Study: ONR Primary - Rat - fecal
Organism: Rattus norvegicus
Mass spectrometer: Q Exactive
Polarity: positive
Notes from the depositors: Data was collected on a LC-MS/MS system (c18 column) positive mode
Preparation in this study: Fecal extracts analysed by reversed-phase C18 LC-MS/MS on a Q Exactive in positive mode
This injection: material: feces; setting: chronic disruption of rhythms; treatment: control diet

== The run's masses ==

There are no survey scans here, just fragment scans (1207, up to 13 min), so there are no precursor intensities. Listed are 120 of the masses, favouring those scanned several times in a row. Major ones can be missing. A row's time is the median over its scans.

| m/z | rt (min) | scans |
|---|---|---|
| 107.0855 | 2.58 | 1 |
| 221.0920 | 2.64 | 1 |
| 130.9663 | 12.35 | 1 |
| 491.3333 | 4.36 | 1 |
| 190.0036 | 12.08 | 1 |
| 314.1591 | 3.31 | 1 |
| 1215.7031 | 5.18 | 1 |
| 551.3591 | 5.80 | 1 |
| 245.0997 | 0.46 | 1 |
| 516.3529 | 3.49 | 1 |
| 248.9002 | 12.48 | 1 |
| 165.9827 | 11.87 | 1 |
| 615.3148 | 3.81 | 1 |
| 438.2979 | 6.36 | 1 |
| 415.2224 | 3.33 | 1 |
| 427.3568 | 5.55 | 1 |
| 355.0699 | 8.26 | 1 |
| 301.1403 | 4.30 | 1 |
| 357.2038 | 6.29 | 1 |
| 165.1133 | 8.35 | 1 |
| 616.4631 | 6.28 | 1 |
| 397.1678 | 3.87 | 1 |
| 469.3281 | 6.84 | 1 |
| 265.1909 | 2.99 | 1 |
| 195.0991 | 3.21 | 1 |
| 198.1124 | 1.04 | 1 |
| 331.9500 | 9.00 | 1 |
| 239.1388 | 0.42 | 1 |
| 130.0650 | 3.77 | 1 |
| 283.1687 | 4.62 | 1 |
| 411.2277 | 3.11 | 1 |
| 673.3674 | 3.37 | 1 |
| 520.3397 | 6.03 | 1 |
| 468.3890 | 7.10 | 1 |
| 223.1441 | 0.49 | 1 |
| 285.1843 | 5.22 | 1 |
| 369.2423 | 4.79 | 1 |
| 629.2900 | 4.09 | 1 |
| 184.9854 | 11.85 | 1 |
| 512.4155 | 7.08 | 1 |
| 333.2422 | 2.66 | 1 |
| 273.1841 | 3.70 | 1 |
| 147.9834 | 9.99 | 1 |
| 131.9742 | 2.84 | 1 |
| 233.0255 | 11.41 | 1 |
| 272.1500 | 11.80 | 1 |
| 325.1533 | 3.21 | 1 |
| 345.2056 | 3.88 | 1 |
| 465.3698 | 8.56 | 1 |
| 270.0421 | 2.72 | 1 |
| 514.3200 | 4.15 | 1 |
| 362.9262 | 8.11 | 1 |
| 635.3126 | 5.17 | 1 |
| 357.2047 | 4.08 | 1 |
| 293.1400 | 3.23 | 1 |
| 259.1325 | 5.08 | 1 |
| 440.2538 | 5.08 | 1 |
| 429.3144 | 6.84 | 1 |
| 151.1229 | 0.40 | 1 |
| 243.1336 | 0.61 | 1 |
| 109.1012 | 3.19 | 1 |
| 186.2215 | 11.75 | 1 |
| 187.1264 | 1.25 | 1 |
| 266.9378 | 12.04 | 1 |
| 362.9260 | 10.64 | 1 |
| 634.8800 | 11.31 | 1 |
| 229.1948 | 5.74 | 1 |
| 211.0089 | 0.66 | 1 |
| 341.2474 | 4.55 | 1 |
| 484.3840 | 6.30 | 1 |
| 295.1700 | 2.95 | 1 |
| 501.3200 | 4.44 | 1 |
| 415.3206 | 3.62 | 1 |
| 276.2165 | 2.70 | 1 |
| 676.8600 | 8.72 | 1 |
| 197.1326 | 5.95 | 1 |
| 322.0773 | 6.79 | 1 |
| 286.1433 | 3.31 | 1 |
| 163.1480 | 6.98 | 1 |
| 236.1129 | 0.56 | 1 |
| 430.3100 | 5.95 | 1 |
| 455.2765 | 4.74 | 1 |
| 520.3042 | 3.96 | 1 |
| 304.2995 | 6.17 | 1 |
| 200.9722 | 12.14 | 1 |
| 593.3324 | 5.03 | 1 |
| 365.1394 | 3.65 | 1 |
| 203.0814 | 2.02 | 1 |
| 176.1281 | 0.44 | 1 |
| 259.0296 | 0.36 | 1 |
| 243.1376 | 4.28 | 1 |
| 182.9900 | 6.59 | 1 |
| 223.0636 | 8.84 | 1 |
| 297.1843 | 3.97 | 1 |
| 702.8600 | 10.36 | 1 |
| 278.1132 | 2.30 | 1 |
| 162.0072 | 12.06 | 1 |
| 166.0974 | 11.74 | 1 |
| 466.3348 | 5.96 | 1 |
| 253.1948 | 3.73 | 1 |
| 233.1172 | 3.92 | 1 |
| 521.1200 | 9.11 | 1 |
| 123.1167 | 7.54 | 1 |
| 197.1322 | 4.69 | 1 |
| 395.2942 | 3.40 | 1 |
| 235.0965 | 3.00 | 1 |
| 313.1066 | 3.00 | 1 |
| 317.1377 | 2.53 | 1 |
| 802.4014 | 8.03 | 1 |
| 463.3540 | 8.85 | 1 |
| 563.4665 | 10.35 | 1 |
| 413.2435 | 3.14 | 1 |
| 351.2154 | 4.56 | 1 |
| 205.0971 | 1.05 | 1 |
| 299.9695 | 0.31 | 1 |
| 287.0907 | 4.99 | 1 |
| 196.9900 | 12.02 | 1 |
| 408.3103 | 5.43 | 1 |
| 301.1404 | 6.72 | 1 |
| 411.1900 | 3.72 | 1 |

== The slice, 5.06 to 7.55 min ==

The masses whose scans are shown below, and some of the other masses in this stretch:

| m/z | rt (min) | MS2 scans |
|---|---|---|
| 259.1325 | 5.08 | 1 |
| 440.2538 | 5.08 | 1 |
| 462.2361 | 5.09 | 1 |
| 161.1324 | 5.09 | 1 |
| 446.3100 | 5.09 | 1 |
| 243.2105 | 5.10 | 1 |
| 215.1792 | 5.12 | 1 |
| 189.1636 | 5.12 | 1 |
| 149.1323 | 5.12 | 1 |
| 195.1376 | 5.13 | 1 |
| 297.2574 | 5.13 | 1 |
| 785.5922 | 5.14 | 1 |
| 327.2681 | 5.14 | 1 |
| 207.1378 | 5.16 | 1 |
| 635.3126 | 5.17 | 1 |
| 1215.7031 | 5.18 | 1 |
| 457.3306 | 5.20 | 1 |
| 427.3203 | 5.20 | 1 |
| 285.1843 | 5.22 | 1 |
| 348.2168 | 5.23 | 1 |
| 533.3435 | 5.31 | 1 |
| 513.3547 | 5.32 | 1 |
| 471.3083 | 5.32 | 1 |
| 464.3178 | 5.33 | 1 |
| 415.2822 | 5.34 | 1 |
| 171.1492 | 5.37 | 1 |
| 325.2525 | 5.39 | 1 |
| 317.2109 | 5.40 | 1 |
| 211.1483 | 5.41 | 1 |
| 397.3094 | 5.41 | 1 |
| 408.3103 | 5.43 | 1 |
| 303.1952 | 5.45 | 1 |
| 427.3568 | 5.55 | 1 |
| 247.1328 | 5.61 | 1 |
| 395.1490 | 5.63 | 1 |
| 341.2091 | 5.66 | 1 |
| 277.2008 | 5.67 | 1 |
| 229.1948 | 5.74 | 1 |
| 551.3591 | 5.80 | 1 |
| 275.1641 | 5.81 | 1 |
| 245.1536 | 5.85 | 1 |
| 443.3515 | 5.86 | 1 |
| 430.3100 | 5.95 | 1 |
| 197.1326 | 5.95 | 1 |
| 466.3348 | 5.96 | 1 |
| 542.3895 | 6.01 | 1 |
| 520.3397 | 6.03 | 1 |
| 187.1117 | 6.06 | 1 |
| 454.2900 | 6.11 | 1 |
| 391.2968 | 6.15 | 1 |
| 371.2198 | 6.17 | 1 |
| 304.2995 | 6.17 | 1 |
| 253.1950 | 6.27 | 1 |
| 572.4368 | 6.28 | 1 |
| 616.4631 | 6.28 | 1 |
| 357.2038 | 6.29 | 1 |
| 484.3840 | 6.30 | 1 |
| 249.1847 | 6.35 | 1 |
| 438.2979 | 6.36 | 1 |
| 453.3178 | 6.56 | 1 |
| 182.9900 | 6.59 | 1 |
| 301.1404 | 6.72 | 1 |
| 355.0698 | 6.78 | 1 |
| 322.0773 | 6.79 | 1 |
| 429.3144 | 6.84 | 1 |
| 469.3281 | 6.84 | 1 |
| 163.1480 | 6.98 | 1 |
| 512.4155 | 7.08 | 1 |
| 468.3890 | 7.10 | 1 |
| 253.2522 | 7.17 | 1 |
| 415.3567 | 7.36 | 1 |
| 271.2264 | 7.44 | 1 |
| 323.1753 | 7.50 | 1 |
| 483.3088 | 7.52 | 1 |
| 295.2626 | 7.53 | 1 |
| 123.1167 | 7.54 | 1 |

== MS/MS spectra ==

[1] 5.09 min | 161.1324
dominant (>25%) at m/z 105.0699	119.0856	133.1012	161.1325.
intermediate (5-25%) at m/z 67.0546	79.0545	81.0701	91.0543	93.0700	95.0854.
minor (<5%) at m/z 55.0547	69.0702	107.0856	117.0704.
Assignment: Composition C12H17+; not identified further.
Peak formulas, by exact mass: 55.0547 C4H7+; 67.0546 C5H7+; 69.0702 C5H9+; 79.0545 C6H7+; 81.0701 C6H9+; 91.0543 C7H7+; 93.0700 C7H9+; 95.0854 C7H11+; 105.0699 C8H9+; 107.0856 C8H11+; 117.0704 C9H9+; 119.0856 C9H11+; 133.1012 C10H13+; 161.1325 precursor

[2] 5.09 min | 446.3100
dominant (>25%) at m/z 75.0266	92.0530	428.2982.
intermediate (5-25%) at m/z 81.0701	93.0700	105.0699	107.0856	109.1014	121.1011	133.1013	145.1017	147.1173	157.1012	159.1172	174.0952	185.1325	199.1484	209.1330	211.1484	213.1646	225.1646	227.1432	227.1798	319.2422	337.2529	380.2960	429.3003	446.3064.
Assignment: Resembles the [M+H-2H2O]+ spectrum of Met-bMCA (CSCCC(NC(=O)CCC(C)C1CCC2C3C(O)C(O)C4CC(O)CCC4(C)C3CCC12C)C(=O)O, m/z 504.3142); the precursor differs by -C2H2O2. Ion formula C27H44NO2S+. Treat the relationship as a lead only.
Peak formulas, by exact mass: 75.0266 C3H7S+; 81.0701 C6H9+; 92.0530 C3H10NS+; 105.0699 C8H9+; 107.0856 C8H11+; 121.1011 C9H13+; 133.1013 C10H13+; 145.1017 C11H13+; 147.1173 C11H15+; 157.1012 C12H13+; 159.1172 C12H15+; 174.0952 C8H16NOS+; 185.1325 C14H17+; 199.1484 C15H19+; 209.1330 C16H17+; 211.1484 C16H19+; 213.1646 C16H21+; 225.1646 C17H21+; 227.1432 C16H19O+; 227.1798 C17H23+; 319.2422 C24H31+; 337.2529 C24H33O+; 428.2982 C27H42NOS+; 446.3064 precursor

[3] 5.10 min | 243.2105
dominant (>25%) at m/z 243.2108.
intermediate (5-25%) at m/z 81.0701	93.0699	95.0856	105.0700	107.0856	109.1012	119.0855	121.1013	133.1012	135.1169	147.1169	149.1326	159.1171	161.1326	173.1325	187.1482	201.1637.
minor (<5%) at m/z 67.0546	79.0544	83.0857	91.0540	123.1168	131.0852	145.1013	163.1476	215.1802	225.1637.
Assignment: Composition C18H27+; not identified further.
Peak formulas, by exact mass: 67.0546 C5H7+; 79.0544 C6H7+; 81.0701 C6H9+; 83.0857 C6H11+; 91.0540 C7H7+; 93.0699 C7H9+; 95.0856 C7H11+; 105.0700 C8H9+; 107.0856 C8H11+; 109.1012 C8H13+; 119.0855 C9H11+; 121.1013 C9H13+; 123.1168 C9H15+; 131.0852 C10H11+; 133.1012 C10H13+; 135.1169 C10H15+; 145.1013 C11H13+; 147.1169 C11H15+; 149.1326 C11H17+; 159.1171 C12H15+; 161.1326 C12H17+; 163.1476 C12H19+; 173.1325 C13H17+; 187.1482 C14H19+; 201.1637 C15H21+; 215.1802 C16H23+; 243.2108 precursor

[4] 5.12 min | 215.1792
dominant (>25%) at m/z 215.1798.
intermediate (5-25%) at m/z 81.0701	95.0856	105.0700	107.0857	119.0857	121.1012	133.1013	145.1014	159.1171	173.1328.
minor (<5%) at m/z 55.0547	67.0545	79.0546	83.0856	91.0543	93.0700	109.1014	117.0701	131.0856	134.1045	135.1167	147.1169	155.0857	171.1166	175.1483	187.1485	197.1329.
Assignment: Composition C16H23+; not identified further. Possibly formed in the source.
Peak formulas, by exact mass: 55.0547 C4H7+; 67.0545 C5H7+; 79.0546 C6H7+; 81.0701 C6H9+; 83.0856 C6H11+; 91.0543 C7H7+; 93.0700 C7H9+; 95.0856 C7H11+; 105.0700 C8H9+; 107.0857 C8H11+; 109.1014 C8H13+; 117.0701 C9H9+; 119.0857 C9H11+; 121.1012 C9H13+; 131.0856 C10H11+; 133.1013 C10H13+; 135.1167 C10H15+; 145.1014 C11H13+; 147.1169 C11H15+; 159.1171 C12H15+; 171.1166 C13H15+; 173.1328 C13H17+; 175.1483 C13H19+; 187.1485 C14H19+; 215.1798 precursor

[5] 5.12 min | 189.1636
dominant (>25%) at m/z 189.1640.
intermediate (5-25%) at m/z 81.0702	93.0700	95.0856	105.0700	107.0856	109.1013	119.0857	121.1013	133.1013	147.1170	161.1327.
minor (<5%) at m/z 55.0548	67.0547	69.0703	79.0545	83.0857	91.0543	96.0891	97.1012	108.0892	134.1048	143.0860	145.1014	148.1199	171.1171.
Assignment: Composition C14H21+; not identified further.
Peak formulas, by exact mass: 55.0548 C4H7+; 67.0547 C5H7+; 69.0703 C5H9+; 79.0545 C6H7+; 81.0702 C6H9+; 91.0543 C7H7+; 93.0700 C7H9+; 95.0856 C7H11+; 97.1012 C7H13+; 105.0700 C8H9+; 107.0856 C8H11+; 109.1013 C8H13+; 119.0857 C9H11+; 121.1013 C9H13+; 133.1013 C10H13+; 145.1014 C11H13+; 147.1170 C11H15+; 161.1327 C12H17+; 189.1640 precursor

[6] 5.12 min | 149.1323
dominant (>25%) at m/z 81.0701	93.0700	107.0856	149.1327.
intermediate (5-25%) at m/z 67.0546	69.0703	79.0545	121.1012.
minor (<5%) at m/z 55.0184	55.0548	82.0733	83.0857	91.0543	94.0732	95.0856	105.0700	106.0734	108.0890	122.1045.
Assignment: Composition C11H17+; not identified further. Possibly formed in the source.
Peak formulas, by exact mass: 55.0548 C4H7+; 67.0546 C5H7+; 69.0703 C5H9+; 79.0545 C6H7+; 81.0701 C6H9+; 83.0857 C6H11+; 91.0543 C7H7+; 93.0700 C7H9+; 95.0856 C7H11+; 105.0700 C8H9+; 107.0856 C8H11+; 121.1012 C9H13+; 149.1327 precursor

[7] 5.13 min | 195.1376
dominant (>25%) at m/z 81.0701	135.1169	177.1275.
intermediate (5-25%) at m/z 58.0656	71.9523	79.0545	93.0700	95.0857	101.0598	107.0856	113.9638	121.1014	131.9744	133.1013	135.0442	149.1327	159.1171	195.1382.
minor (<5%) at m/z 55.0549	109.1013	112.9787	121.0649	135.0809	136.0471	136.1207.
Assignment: Composition C12H19O2+; not identified further.
Peak formulas, by exact mass: 55.0549 C4H7+; 79.0545 C6H7+; 81.0701 C6H9+; 93.0700 C7H9+; 95.0857 C7H11+; 101.0598 C5H9O2+; 107.0856 C8H11+; 121.1014 C9H13+; 133.1013 C10H13+; 135.1169 C10H15+; 149.1327 C11H17+; 159.1171 C12H15+; 177.1275 C12H17O+; 195.1382 precursor

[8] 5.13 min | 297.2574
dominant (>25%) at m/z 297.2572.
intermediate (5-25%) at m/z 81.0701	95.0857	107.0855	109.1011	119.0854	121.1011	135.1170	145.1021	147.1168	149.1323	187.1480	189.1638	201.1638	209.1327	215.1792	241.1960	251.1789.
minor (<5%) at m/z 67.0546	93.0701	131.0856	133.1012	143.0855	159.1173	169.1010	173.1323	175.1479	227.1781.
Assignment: Composition C22H33+; not identified further.
Peak formulas, by exact mass: 67.0546 C5H7+; 81.0701 C6H9+; 93.0701 C7H9+; 95.0857 C7H11+; 107.0855 C8H11+; 109.1011 C8H13+; 119.0854 C9H11+; 121.1011 C9H13+; 131.0856 C10H11+; 133.1012 C10H13+; 135.1170 C10H15+; 143.0855 C11H11+; 145.1021 C11H13+; 147.1168 C11H15+; 149.1323 C11H17+; 159.1173 C12H15+; 169.1010 C13H13+; 173.1323 C13H17+; 175.1479 C13H19+; 187.1480 C14H19+; 189.1638 C14H21+; 201.1638 C15H21+; 215.1792 C16H23+; 241.1960 C18H25+; 297.2572 precursor

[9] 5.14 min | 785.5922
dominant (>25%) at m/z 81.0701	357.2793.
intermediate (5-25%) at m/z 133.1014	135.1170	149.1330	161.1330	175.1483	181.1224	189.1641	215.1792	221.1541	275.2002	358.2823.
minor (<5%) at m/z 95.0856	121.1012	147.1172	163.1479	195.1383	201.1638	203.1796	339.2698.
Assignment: Composition C48H81O8+; not identified further.
Peak formulas, by exact mass: 81.0701 C6H9+; 95.0856 C7H11+; 121.1012 C9H13+; 133.1014 C10H13+; 135.1170 C10H15+; 147.1172 C11H15+; 149.1330 C11H17+; 161.1330 C12H17+; 163.1479 C12H19+; 175.1483 C13H19+; 181.1224 C11H17O2+; 189.1641 C14H21+; 195.1383 C12H19O2+; 201.1638 C15H21+; 203.1796 C15H23+; 215.1792 C16H23+; 221.1541 C14H21O2+; 275.2002 C18H27O2+; 339.2698 C24H35O+; 357.2793 C24H37O2+

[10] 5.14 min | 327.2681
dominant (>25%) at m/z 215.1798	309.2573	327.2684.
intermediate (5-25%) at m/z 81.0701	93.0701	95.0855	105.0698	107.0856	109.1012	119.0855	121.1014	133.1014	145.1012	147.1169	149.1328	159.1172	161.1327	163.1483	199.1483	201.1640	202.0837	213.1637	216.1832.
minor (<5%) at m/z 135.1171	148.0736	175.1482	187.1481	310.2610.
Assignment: Composition C23H35O+; not identified further.
Peak formulas, by exact mass: 81.0701 C6H9+; 93.0701 C7H9+; 95.0855 C7H11+; 105.0698 C8H9+; 107.0856 C8H11+; 109.1012 C8H13+; 119.0855 C9H11+; 121.1014 C9H13+; 133.1014 C10H13+; 145.1012 C11H13+; 147.1169 C11H15+; 149.1328 C11H17+; 159.1172 C12H15+; 161.1327 C12H17+; 163.1483 C12H19+; 175.1482 C13H19+; 199.1483 C15H19+; 201.1640 C15H21+; 213.1637 C16H21+; 215.1798 C16H23+; 309.2573 C23H33+; 327.2684 precursor

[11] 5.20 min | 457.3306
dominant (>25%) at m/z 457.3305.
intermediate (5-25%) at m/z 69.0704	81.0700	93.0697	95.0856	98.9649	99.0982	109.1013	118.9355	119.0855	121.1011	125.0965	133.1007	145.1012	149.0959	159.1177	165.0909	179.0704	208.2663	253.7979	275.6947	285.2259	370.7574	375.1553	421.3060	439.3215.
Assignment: Composition C29H45O4+; not identified further.
Ranked candidates for C29H44O4 [M+H]+: CC(C)=CCCC1=C2C(CC3(C)C2CC(O)C2C4(C)CCC(O)C(C)C4CCC23C)OC1=O (0.07); C=C(CCC(C)C1CCC2C3=C(C(=O)C(O)C21C)C1(C)CCC(O)C(C)C1CC3=O)C(C)C (0.03); something else (0.90)
Peak formulas, by exact mass: 69.0704 C5H9+; 81.0700 C6H9+; 93.0697 C7H9+; 95.0856 C7H11+; 109.1013 C8H13+; 119.0855 C9H11+; 121.1011 C9H13+; 125.0965 C8H13O+; 133.1007 C10H13+; 145.1012 C11H13+; 149.0959 C10H13O+; 159.1177 C12H15+; 165.0909 C10H13O2+; 179.0704 C10H11O3+; 439.3215 C29H43O3+; 457.3305 precursor

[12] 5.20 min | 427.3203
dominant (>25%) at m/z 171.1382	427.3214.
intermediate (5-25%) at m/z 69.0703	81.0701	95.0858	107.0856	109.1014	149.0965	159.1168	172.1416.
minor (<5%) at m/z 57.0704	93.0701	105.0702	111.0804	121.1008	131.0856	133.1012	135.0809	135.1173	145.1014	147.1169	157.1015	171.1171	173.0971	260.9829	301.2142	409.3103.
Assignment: Tentative composition C28H43O3+.
Peak formulas, by exact mass: 69.0703 C5H9+; 81.0701 C6H9+; 93.0701 C7H9+; 95.0858 C7H11+; 105.0702 C8H9+; 107.0856 C8H11+; 109.1014 C8H13+; 133.1012 C10H13+; 135.1173 C10H15+; 147.1169 C11H15+; 149.0965 C10H13O+; 157.1015 C12H13+; 159.1168 C12H15+; 171.1382 C10H19O2+; 427.3214 precursor

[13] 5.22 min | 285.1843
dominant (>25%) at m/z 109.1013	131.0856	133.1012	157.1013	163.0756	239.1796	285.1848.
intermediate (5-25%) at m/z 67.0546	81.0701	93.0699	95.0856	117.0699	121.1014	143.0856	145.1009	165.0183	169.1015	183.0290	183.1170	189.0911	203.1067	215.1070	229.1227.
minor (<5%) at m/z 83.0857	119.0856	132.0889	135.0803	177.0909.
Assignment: Composition C19H25O2+; not identified further.
Peak formulas, by exact mass: 67.0546 C5H7+; 81.0701 C6H9+; 83.0857 C6H11+; 93.0699 C7H9+; 95.0856 C7H11+; 109.1013 C8H13+; 117.0699 C9H9+; 121.1014 C9H13+; 131.0856 C10H11+; 133.1012 C10H13+; 135.0803 C9H11O+; 143.0856 C11H11+; 145.1009 C11H13+; 157.1013 C12H13+; 163.0756 C10H11O2+; 169.1015 C13H13+; 177.0909 C11H13O2+; 183.1170 C14H15+; 189.0911 C12H13O2+; 203.1067 C13H15O2+; 215.1070 C14H15O2+; 229.1227 C15H17O2+; 239.1796 C18H23+; 285.1848 precursor

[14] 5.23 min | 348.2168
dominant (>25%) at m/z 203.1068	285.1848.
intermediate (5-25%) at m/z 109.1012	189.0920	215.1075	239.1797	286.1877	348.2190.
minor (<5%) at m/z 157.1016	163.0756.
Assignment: Likely formula C20H26O4 ([M+NH4]+, ion C20H30NO4+). Class: Prenol lipids.
Ranked candidates for C20H26O4 [M+NH4]+: CC(C(=O)O)c1ccc2c(c1)CCC1C(C)(C(=O)O)CCCC21C (0.36); something else (0.64)
Peak formulas, by exact mass: 109.1012 C8H13+; 189.0920 C12H13O2+; 203.1068 C13H15O2+; 215.1075 C14H15O2+; 239.1797 C18H23+; 285.1848 C19H25O2+; 348.2190 precursor

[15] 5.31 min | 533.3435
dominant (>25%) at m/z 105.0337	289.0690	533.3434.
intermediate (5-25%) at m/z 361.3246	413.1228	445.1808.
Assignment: Tentative formulas, best first: C26H54KO8+, score 0.16. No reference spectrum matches.

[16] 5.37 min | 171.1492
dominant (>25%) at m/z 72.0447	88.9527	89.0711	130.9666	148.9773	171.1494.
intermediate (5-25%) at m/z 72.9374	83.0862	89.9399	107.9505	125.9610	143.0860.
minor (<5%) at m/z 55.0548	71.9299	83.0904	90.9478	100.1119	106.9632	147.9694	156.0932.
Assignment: Composition C9H19N2O+; not identified further.
Ranked candidates for C9H18N2O [M+H]+: 3-Cyclohexyl-1,1-dimethylurea, CN(C)C(=O)NC1CCCCC1 (0.38); something else (0.62)
Peak formulas, by exact mass: 55.0548 C4H7+; 72.0447 C3H6NO+; 83.0862 C6H11+; 89.0711 C3H9N2O+; 100.1119 C6H14N+; 171.1494 precursor

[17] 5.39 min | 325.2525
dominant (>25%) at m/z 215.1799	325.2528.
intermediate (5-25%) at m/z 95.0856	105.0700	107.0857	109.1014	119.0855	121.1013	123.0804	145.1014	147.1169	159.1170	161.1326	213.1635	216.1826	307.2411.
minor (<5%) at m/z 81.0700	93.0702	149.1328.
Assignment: Composition C23H33O+; not identified further.
Peak formulas, by exact mass: 95.0856 C7H11+; 105.0700 C8H9+; 107.0857 C8H11+; 109.1014 C8H13+; 119.0855 C9H11+; 121.1013 C9H13+; 123.0804 C8H11O+; 145.1014 C11H13+; 147.1169 C11H15+; 149.1328 C11H17+; 159.1170 C12H15+; 161.1326 C12H17+; 213.1635 C16H21+; 215.1799 C16H23+; 307.2411 C23H31+; 325.2528 precursor

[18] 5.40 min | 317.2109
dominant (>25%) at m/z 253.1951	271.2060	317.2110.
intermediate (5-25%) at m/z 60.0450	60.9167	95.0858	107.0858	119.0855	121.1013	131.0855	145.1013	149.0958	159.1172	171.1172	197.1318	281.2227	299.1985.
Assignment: Composition C20H29O3+; not identified further.
Peak formulas, by exact mass: 95.0858 C7H11+; 107.0858 C8H11+; 119.0855 C9H11+; 121.1013 C9H13+; 131.0855 C10H11+; 145.1013 C11H13+; 149.0958 C10H13O+; 159.1172 C12H15+; 171.1172 C13H15+; 197.1318 C15H17+; 253.1951 C19H25+; 271.2060 C19H27O+; 317.2110 precursor

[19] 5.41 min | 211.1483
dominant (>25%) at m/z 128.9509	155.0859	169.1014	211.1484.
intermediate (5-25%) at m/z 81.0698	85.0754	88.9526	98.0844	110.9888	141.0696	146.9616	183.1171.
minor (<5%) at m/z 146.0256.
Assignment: Composition C16H19+; not identified further.
Peak formulas, by exact mass: 81.0698 C6H9+; 141.0696 C11H9+; 155.0859 C12H11+; 169.1014 C13H13+; 183.1171 C14H15+; 211.1484 precursor

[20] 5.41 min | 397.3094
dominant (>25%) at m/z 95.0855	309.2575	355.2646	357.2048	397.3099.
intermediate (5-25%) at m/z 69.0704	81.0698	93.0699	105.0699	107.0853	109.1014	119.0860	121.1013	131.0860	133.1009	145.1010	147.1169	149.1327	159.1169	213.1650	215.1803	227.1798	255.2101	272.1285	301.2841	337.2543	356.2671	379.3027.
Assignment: Composition C27H41O2+; not identified further.
Peak formulas, by exact mass: 69.0704 C5H9+; 81.0698 C6H9+; 93.0699 C7H9+; 95.0855 C7H11+; 105.0699 C8H9+; 107.0853 C8H11+; 109.1014 C8H13+; 119.0860 C9H11+; 121.1013 C9H13+; 131.0860 C10H11+; 133.1009 C10H13+; 145.1010 C11H13+; 147.1169 C11H15+; 149.1327 C11H17+; 159.1169 C12H15+; 215.1803 C16H23+; 227.1798 C17H23+; 255.2101 C19H27+; 309.2575 C23H33+; 337.2543 C24H33O+; 355.2646 C24H35O2+; 397.3099 precursor

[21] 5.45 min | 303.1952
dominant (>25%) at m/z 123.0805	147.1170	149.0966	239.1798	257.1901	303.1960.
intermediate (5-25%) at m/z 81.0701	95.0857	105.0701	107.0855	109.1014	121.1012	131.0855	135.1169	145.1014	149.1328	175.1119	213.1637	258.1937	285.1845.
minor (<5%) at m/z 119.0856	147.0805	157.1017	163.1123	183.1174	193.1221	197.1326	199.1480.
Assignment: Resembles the [M+H]+ spectrum of Steviol (C=C1CC23CCC4C(C)(C(=O)O)CCCC4(C)C2CCC1(O)C3, m/z 319.2268); the precursor differs by -CH4. So [M+H]+ of C19H26O3. The link is tentative.
Peak formulas, by exact mass: 81.0701 C6H9+; 95.0857 C7H11+; 105.0701 C8H9+; 107.0855 C8H11+; 109.1014 C8H13+; 119.0856 C9H11+; 121.1012 C9H13+; 123.0805 C8H11O+; 131.0855 C10H11+; 135.1169 C10H15+; 145.1014 C11H13+; 147.0805 C10H11O+; 147.1170 C11H15+; 149.0966 C10H13O+; 149.1328 C11H17+; 157.1017 C12H13+; 163.1123 C11H15O+; 175.1119 C12H15O+; 183.1174 C14H15+; 193.1221 C12H17O2+; 197.1326 C15H17+; 199.1480 C15H19+; 213.1637 C16H21+; 239.1798 C18H23+; 257.1901 C18H25O+; 285.1845 C19H25O2+; 303.1960 precursor

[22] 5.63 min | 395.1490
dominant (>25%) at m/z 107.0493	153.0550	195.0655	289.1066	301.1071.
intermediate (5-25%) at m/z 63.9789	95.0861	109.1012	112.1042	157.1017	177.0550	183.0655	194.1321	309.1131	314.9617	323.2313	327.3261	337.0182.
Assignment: Composition C23H23O6+; not identified further.
Peak formulas, by exact mass: 95.0861 C7H11+; 107.0493 C7H7O+; 109.1012 C8H13+; 153.0550 C8H9O3+; 157.1017 C12H13+; 177.0550 C10H9O3+; 183.0655 C9H11O4+; 195.0655 C10H11O4+; 289.1066 C16H17O5+; 301.1071 C17H17O5+; 309.1131 C19H17O4+

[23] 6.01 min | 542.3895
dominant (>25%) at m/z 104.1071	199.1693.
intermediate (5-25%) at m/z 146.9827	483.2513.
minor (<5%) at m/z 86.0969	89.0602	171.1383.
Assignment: Composition C26H56NO10+; not identified further. Class: Fatty Acyls.
Peak formulas, by exact mass: 199.1693 C12H23O2+

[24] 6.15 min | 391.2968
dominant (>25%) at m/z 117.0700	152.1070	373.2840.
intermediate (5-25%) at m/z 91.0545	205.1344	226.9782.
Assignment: Likely formula C23H38N2O3 ([M+H]+, ion C23H39N2O3+).
Ranked candidates for C23H38N2O3 [M+H]+: CCCCCCCCCCC(=O)NC(C)C(=O)NC(CO)Cc1ccccc1 (in silico) (0.16); something else (0.84)
Peak formulas, by exact mass: 91.0545 C7H7+; 117.0700 C9H9+; 152.1070 C9H14NO+; 205.1344 C12H17N2O+; 373.2840 C23H37N2O2+

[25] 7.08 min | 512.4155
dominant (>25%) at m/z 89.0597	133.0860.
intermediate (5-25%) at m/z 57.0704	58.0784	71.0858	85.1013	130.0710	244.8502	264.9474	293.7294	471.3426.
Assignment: Likely formula C26H54O8 ([M+NH4]+, ion C26H58NO8+).
Ranked candidates for C26H54O8 [M+NH4]+: Dodecylheptaglycol, CCCCCCCCCCCCOCCOCCOCCOCCOCCOCCOCCO (0.53); something else (0.47)
Peak formulas, by exact mass: 57.0704 C4H9+; 71.0858 C5H11+; 85.1013 C6H13+; 89.0597 C4H9O2+; 133.0860 C6H13O3+

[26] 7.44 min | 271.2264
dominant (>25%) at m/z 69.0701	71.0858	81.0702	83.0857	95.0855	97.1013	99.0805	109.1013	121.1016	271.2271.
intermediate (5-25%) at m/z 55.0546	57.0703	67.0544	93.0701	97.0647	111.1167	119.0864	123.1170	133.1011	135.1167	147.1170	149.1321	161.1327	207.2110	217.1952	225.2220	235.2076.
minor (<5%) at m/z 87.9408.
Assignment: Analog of FA 18:2;O; mass difference -26.0157, -C2H2. That gives C16H30O3 ([M+H]+). Treat the relationship as a lead only.
Peak formulas, by exact mass: 55.0546 C4H7+; 57.0703 C4H9+; 67.0544 C5H7+; 69.0701 C5H9+; 71.0858 C5H11+; 81.0702 C6H9+; 83.0857 C6H11+; 93.0701 C7H9+; 95.0855 C7H11+; 97.0647 C6H9O+; 97.1013 C7H13+; 99.0805 C6H11O+; 109.1013 C8H13+; 111.1167 C8H15+; 119.0864 C9H11+; 121.1016 C9H13+; 123.1170 C9H15+; 133.1011 C10H13+; 135.1167 C10H15+; 147.1170 C11H15+; 149.1321 C11H17+; 207.2110 C15H27+; 217.1952 C16H25+; 271.2271 precursor

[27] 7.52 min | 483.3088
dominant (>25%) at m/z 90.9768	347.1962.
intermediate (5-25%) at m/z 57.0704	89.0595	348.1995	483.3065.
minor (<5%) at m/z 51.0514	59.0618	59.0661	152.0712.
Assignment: Small ions: 89.0595 C4H9O2+, 57.0704 C4H9+. Formula: undetermined. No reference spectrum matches.

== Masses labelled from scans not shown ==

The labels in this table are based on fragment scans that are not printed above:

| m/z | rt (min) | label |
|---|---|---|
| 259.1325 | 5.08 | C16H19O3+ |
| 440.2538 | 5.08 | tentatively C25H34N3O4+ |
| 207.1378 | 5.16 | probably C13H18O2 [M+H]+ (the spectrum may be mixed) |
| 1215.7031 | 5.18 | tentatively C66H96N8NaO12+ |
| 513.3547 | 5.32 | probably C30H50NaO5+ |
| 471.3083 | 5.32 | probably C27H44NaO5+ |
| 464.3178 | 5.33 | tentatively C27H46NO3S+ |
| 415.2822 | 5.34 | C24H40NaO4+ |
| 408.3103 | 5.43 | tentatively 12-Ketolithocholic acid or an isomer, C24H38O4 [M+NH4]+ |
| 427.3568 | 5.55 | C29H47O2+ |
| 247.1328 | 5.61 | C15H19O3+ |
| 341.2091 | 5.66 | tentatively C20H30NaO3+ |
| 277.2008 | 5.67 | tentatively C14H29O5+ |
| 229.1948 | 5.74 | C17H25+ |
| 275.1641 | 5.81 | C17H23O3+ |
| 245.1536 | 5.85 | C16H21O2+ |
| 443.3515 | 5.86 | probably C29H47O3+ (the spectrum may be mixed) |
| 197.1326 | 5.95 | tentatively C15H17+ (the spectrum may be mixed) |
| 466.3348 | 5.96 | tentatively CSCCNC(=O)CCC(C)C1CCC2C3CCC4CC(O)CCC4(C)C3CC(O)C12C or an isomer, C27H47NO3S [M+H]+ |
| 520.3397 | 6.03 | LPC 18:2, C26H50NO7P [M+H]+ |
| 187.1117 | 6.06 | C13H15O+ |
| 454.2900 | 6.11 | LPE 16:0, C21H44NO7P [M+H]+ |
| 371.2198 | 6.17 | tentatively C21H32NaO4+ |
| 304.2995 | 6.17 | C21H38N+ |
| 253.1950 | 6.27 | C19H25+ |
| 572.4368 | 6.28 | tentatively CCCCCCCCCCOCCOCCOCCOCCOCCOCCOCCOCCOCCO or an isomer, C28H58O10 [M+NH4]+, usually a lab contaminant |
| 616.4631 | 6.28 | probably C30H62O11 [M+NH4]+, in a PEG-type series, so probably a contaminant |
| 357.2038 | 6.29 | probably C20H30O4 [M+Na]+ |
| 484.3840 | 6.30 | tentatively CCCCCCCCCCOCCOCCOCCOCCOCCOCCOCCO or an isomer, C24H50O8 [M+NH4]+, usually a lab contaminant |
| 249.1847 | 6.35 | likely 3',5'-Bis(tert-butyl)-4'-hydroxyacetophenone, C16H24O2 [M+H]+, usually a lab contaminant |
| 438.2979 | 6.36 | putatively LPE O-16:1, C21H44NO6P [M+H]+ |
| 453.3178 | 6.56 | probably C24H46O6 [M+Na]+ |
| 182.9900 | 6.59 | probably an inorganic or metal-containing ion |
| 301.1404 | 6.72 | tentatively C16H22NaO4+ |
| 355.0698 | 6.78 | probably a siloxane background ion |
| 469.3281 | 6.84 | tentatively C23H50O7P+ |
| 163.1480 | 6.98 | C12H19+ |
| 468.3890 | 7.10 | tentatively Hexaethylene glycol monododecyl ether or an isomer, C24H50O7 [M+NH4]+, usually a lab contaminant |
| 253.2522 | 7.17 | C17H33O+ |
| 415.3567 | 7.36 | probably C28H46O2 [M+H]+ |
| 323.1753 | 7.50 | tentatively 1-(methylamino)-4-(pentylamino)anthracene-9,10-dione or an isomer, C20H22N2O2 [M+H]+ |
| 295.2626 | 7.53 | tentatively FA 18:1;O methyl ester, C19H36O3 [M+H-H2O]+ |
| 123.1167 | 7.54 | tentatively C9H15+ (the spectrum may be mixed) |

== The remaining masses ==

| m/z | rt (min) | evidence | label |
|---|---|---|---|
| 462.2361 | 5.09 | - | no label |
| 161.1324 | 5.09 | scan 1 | C12H17+ |
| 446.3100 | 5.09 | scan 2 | C27H44NO2S+ |
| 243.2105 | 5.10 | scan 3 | C18H27+ |
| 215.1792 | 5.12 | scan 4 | C16H23+ |
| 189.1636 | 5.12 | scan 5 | C14H21+ |
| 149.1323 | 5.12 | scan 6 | C11H17+ |
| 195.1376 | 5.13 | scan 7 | C12H19O2+ |
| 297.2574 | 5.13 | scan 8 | C22H33+ |
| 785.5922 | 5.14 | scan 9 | C48H81O8+ |
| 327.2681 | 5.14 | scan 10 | C23H35O+ |
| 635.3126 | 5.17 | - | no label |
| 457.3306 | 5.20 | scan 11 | C29H45O4+ |
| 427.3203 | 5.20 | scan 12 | tentatively C28H43O3+ |
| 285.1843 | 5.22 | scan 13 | C19H25O2+ |
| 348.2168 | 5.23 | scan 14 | probably C20H26O4 [M+NH4]+ |
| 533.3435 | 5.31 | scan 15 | no label |
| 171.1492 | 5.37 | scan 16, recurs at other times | C9H19N2O+ (perhaps background, or a peak's tail) |
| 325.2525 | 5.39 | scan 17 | C23H33O+ |
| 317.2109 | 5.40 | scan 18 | C20H29O3+ |
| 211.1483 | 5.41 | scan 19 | C16H19+ |
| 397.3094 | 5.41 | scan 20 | C27H41O2+ |
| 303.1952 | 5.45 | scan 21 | probably C19H26O3 [M+H]+ |
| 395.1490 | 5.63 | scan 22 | C23H23O6+ |
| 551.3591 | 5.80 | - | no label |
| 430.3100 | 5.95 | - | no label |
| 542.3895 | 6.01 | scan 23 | C26H56NO10+ |
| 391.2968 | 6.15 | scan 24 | probably C23H38N2O3 [M+H]+ |
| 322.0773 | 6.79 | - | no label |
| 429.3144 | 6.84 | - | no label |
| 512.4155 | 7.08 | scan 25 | probably C26H54O8 [M+NH4]+ |
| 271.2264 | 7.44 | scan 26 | probably C16H30O3 [M+H]+ |
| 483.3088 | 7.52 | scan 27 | no label |